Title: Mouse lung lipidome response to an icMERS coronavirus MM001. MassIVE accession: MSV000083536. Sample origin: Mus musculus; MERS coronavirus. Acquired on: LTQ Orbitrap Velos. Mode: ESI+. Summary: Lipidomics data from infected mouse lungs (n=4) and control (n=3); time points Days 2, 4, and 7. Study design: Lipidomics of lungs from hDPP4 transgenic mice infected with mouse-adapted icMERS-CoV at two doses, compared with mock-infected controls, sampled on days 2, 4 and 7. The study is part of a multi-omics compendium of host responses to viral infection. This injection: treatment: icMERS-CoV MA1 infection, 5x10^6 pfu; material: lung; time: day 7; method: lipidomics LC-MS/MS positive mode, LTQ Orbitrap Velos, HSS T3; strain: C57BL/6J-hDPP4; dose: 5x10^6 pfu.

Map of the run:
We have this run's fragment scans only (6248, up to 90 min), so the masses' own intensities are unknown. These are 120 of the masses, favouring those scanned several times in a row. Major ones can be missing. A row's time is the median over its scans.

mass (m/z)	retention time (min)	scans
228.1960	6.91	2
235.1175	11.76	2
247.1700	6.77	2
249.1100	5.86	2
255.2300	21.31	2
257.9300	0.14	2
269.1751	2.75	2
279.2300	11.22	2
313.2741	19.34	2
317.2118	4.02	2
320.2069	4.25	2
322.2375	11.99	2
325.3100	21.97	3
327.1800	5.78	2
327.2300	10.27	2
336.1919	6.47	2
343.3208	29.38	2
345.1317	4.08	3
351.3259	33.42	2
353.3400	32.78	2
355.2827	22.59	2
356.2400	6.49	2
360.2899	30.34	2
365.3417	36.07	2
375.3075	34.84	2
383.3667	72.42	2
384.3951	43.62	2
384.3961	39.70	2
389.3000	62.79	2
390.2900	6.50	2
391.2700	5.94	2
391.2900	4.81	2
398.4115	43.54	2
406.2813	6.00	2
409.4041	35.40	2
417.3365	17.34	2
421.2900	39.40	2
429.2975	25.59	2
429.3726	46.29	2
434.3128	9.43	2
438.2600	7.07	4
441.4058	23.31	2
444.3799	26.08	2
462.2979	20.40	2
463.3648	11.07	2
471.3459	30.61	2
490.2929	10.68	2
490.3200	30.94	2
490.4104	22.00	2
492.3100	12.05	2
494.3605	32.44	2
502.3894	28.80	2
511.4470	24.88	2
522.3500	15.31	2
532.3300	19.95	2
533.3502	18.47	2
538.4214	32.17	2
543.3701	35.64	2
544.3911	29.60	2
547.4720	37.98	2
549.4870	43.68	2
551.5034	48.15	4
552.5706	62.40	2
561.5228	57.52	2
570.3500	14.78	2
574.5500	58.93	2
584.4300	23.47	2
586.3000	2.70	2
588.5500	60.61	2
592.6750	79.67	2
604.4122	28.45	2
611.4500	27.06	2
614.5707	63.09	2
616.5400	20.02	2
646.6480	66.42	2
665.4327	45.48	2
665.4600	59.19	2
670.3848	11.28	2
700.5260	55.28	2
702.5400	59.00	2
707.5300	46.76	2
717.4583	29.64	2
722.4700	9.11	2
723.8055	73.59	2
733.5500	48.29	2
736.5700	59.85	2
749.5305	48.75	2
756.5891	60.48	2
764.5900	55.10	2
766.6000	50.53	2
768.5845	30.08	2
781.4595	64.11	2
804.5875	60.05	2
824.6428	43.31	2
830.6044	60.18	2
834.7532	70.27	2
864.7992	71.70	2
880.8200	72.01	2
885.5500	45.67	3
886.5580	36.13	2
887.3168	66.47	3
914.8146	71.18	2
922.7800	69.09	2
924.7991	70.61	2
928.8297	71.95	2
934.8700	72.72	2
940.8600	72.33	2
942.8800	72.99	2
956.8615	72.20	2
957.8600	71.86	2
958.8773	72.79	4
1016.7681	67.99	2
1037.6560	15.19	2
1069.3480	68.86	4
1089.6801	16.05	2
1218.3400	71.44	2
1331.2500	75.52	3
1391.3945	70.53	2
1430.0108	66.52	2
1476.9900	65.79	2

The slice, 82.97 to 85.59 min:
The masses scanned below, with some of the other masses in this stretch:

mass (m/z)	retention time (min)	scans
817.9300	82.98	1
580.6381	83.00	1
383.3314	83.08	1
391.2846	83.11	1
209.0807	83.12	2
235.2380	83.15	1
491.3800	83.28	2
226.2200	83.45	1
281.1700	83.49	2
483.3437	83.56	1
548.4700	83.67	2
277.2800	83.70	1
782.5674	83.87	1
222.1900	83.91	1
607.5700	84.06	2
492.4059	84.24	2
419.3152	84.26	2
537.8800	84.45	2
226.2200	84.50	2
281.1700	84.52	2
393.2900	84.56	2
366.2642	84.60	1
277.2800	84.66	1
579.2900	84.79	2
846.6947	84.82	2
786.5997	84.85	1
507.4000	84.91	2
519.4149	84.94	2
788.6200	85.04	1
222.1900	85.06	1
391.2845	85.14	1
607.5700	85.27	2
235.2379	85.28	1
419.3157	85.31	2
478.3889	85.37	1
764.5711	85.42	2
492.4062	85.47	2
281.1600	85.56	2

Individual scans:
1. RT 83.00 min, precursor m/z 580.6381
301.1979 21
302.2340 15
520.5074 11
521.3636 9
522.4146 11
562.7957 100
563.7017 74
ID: Best ion formula, uncertain: C39H82NO+.

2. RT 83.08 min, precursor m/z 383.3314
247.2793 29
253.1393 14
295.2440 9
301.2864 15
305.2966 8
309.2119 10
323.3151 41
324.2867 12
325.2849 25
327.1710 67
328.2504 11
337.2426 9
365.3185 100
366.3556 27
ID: Assigned product ions: 365.3185 C27H41+, 295.2440 C22H31+. Best ion formula, uncertain: C27H43O+.

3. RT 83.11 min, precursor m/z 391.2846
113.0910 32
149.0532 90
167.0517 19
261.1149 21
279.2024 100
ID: Best ion formula, uncertain: C24H39O4+. Much of the strong signal is not assigned to this ion.

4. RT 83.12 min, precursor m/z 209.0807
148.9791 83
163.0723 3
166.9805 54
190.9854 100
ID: Likely inorganic or metal-containing ion. Estimated probability 0.80.

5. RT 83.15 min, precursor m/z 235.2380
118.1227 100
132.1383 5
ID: Peaks explained: 132.1383 C7H18NO+, 118.1227 C6H16NO+. Ion formula C12H31N2O2+; adduct and structure open. Estimated probability 0.97.

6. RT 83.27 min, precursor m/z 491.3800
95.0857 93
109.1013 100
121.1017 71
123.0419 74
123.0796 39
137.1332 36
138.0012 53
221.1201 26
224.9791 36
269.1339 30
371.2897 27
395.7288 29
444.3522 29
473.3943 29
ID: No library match. Formula: undetermined. Small ions: 137.1332 C10H17+, 121.1017 C9H13+, 109.1013 C8H13+, 95.0857 C7H11+.

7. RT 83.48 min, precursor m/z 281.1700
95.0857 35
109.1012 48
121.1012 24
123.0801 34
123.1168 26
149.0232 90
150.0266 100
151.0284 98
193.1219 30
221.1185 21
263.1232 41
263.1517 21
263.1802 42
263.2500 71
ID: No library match. Formula: undetermined. Small ions: 123.1168 C9H15+, 121.1012 C9H13+, 109.1012 C8H13+, 95.0857 C7H11+.

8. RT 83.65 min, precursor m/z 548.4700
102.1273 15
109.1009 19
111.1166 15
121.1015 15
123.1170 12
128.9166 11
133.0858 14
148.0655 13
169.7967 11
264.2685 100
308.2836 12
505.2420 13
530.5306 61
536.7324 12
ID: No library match. Formula: undetermined. Small ions: 123.1170 C9H15+, 121.1015 C9H13+, 111.1166 C8H15+, 109.1009 C8H13+, 102.1273 C6H16N+.

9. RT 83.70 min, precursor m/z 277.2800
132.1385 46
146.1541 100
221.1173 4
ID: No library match. Formula: undetermined.

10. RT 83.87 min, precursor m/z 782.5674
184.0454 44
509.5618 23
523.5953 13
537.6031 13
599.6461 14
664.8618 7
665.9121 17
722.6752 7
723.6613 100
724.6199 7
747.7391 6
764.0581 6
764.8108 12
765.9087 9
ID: Best ion formula, uncertain: C44H81NO8P+.

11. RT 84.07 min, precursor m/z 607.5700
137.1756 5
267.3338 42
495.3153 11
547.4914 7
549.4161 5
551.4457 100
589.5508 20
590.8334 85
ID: Ion formula C39H75O4+; adduct and structure open. A better scan would help confirm this.

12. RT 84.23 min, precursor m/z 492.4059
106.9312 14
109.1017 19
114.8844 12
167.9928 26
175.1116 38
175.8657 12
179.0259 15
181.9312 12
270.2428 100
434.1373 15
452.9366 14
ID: Best ion formula, uncertain: C30H54NO4+. A better scan would help confirm this. Estimated probability 0.69.

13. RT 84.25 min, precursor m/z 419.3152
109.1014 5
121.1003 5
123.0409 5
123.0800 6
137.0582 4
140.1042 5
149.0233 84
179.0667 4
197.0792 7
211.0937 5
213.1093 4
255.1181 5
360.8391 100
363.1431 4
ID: Best ion formula, uncertain: C26H43O4+. A better scan would help confirm this.

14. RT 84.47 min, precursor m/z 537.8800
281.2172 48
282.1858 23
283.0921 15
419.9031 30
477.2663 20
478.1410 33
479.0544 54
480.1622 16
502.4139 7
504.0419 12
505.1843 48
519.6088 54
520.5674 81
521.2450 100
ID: Likely inorganic or metal-containing ion. A better scan would help confirm this. Estimated probability 0.78.

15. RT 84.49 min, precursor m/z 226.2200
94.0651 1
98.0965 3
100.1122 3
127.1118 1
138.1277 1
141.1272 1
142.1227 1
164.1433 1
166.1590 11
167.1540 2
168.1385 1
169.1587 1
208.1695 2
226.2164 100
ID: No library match. Formula: undetermined.

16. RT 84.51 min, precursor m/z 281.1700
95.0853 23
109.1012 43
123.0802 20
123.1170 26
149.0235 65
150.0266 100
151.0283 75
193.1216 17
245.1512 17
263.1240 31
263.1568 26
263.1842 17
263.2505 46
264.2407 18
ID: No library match. Formula: undetermined. Small ions: 123.1170 C9H15+, 109.1012 C8H13+, 95.0853 C7H11+.

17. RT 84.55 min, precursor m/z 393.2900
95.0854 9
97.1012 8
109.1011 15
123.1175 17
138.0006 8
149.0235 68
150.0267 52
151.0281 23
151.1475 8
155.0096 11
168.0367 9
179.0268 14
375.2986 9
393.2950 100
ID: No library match. Formula: undetermined. Small ions: 123.1175 C9H15+, 109.1011 C8H13+, 97.1012 C7H13+, 95.0854 C7H11+.

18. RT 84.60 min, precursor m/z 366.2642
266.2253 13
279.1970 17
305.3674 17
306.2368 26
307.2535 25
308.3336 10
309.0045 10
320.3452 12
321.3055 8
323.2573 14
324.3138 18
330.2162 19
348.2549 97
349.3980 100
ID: Best ion formula, uncertain: C21H36NO4+.

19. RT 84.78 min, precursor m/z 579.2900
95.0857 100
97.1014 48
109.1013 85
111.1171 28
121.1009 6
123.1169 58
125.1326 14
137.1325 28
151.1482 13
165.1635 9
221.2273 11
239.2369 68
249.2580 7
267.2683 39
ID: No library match. Formula: undetermined. Small ions: 123.1169 C9H15+, 111.1171 C8H15+, 109.1013 C8H13+, 97.1014 C7H13+, 95.0857 C7H11+.

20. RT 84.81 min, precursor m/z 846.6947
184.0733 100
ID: Likely formula C48H96NO8P ([M+H]+, ion C48H97NO8P+). Estimated probability 0.98. Class: Glycerophospholipids.

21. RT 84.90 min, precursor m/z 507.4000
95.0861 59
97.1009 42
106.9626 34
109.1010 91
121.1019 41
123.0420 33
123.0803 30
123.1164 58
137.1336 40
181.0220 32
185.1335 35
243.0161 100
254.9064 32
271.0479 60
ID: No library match. Formula: undetermined. Small ions: 123.1164 C9H15+, 121.1019 C9H13+, 109.1010 C8H13+, 97.1009 C7H13+, 95.0861 C7H11+.

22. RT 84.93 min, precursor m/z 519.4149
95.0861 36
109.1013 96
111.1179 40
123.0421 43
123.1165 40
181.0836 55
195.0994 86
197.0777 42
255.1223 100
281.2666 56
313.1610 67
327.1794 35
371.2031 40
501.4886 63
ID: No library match. Formula: undetermined. Small ions: 123.1165 C9H15+, 111.1179 C8H15+, 109.1013 C8H13+, 95.0861 C7H11+.

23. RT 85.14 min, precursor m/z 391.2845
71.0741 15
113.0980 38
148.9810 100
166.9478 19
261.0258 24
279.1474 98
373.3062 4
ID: Best ion formula, uncertain: C24H39O4+. Much of the strong signal is not assigned to this ion.

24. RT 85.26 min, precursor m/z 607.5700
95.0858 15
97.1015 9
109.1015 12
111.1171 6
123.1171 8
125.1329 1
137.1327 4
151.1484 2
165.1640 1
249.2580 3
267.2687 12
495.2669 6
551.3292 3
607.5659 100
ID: Peaks explained: 267.2687 C18H35O+, 123.1171 C9H15+, 111.1171 C8H15+, 109.1015 C8H13+, 97.1015 C7H13+, 95.0858 C7H11+. Ion formula C39H75O4+; adduct and structure open. Estimated probability 1.00.

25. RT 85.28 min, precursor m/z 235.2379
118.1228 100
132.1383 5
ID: Assigned product ions: 132.1383 C7H18NO+, 118.1228 C6H16NO+. Ion formula C12H31N2O2+; adduct and structure open. Estimated probability 0.97.

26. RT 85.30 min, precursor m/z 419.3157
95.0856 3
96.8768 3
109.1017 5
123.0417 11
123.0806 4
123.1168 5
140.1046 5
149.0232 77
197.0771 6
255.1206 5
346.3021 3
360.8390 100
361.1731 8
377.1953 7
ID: Best ion formula, uncertain: C26H43O4+. A better scan would help confirm this.

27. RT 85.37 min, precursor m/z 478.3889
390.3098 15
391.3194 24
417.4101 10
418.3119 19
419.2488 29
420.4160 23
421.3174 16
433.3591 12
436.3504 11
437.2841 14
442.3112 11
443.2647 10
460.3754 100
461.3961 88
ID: Fragments: 460.3754 C29H50NO3+, 391.3194 C25H43O3+. Best ion formula, uncertain: C29H52NO4+.

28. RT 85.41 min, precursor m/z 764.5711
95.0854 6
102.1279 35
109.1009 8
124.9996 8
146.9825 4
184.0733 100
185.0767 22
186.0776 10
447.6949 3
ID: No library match. Formula: undetermined. Small ions: 109.1009 C8H13+, 102.1279 C6H16N+, 95.0854 C7H11+.

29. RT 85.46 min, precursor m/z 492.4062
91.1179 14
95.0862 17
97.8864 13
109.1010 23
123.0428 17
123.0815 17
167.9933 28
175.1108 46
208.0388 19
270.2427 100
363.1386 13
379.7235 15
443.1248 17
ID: Best ion formula, uncertain: C30H54NO4+. A better scan would help confirm this. Estimated probability 0.80.

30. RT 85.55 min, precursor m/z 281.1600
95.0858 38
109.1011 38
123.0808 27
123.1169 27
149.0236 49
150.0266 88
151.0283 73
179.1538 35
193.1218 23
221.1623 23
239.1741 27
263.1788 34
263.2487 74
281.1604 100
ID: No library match. Formula: undetermined.

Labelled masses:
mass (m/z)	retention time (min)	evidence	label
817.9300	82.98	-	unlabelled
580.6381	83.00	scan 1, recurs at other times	tentatively C39H82NO+ (perhaps background, or a peak's tail)
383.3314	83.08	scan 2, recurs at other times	tentatively C27H43O+ (perhaps background, or a peak's tail)
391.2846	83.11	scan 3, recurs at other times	tentatively C24H39O4+ (the spectrum may be mixed) (perhaps background, or a peak's tail)
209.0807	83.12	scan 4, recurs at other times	probably an inorganic or metal-containing ion (perhaps background, or a peak's tail)
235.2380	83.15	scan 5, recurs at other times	C12H31N2O2+ (perhaps background, or a peak's tail)
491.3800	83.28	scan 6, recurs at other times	unlabelled (perhaps background, or a peak's tail)
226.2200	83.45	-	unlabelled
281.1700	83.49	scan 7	unlabelled
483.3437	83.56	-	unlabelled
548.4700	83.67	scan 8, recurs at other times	unlabelled (perhaps background, or a peak's tail)
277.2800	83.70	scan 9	unlabelled
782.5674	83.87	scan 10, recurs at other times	tentatively C44H81NO8P+ (perhaps background, or a peak's tail)
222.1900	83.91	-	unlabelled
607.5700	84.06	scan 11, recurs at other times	probably C39H75O4+ (perhaps background, or a peak's tail)
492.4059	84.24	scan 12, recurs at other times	tentatively C30H54NO4+ (perhaps background, or a peak's tail)
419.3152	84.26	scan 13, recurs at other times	tentatively C26H43O4+ (perhaps background, or a peak's tail)
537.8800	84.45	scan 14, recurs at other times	probably an inorganic or metal-containing ion (perhaps background, or a peak's tail)
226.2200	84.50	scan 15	unlabelled
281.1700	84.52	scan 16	unlabelled
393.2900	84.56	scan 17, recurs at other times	unlabelled (perhaps background, or a peak's tail)
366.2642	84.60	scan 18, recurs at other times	tentatively C21H36NO4+ (perhaps background, or a peak's tail)
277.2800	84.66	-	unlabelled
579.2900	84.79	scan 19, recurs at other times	unlabelled (perhaps background, or a peak's tail)
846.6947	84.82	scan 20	probably C48H96NO8P [M+H]+
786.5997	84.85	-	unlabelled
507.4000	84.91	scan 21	unlabelled
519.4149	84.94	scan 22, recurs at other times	unlabelled (perhaps background, or a peak's tail)
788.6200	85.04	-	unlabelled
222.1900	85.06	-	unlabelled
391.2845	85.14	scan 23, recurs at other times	tentatively C24H39O4+ (the spectrum may be mixed) (perhaps background, or a peak's tail)
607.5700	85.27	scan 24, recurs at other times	C39H75O4+ (perhaps background, or a peak's tail)
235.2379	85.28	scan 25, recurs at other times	C12H31N2O2+ (perhaps background, or a peak's tail)
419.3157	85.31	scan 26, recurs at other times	tentatively C26H43O4+ (perhaps background, or a peak's tail)
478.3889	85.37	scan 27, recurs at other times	tentatively C29H52NO4+ (perhaps background, or a peak's tail)
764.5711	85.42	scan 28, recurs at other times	unlabelled (perhaps background, or a peak's tail)
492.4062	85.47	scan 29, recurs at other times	tentatively C30H54NO4+ (perhaps background, or a peak's tail)
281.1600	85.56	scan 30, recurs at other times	unlabelled (perhaps background, or a peak's tail)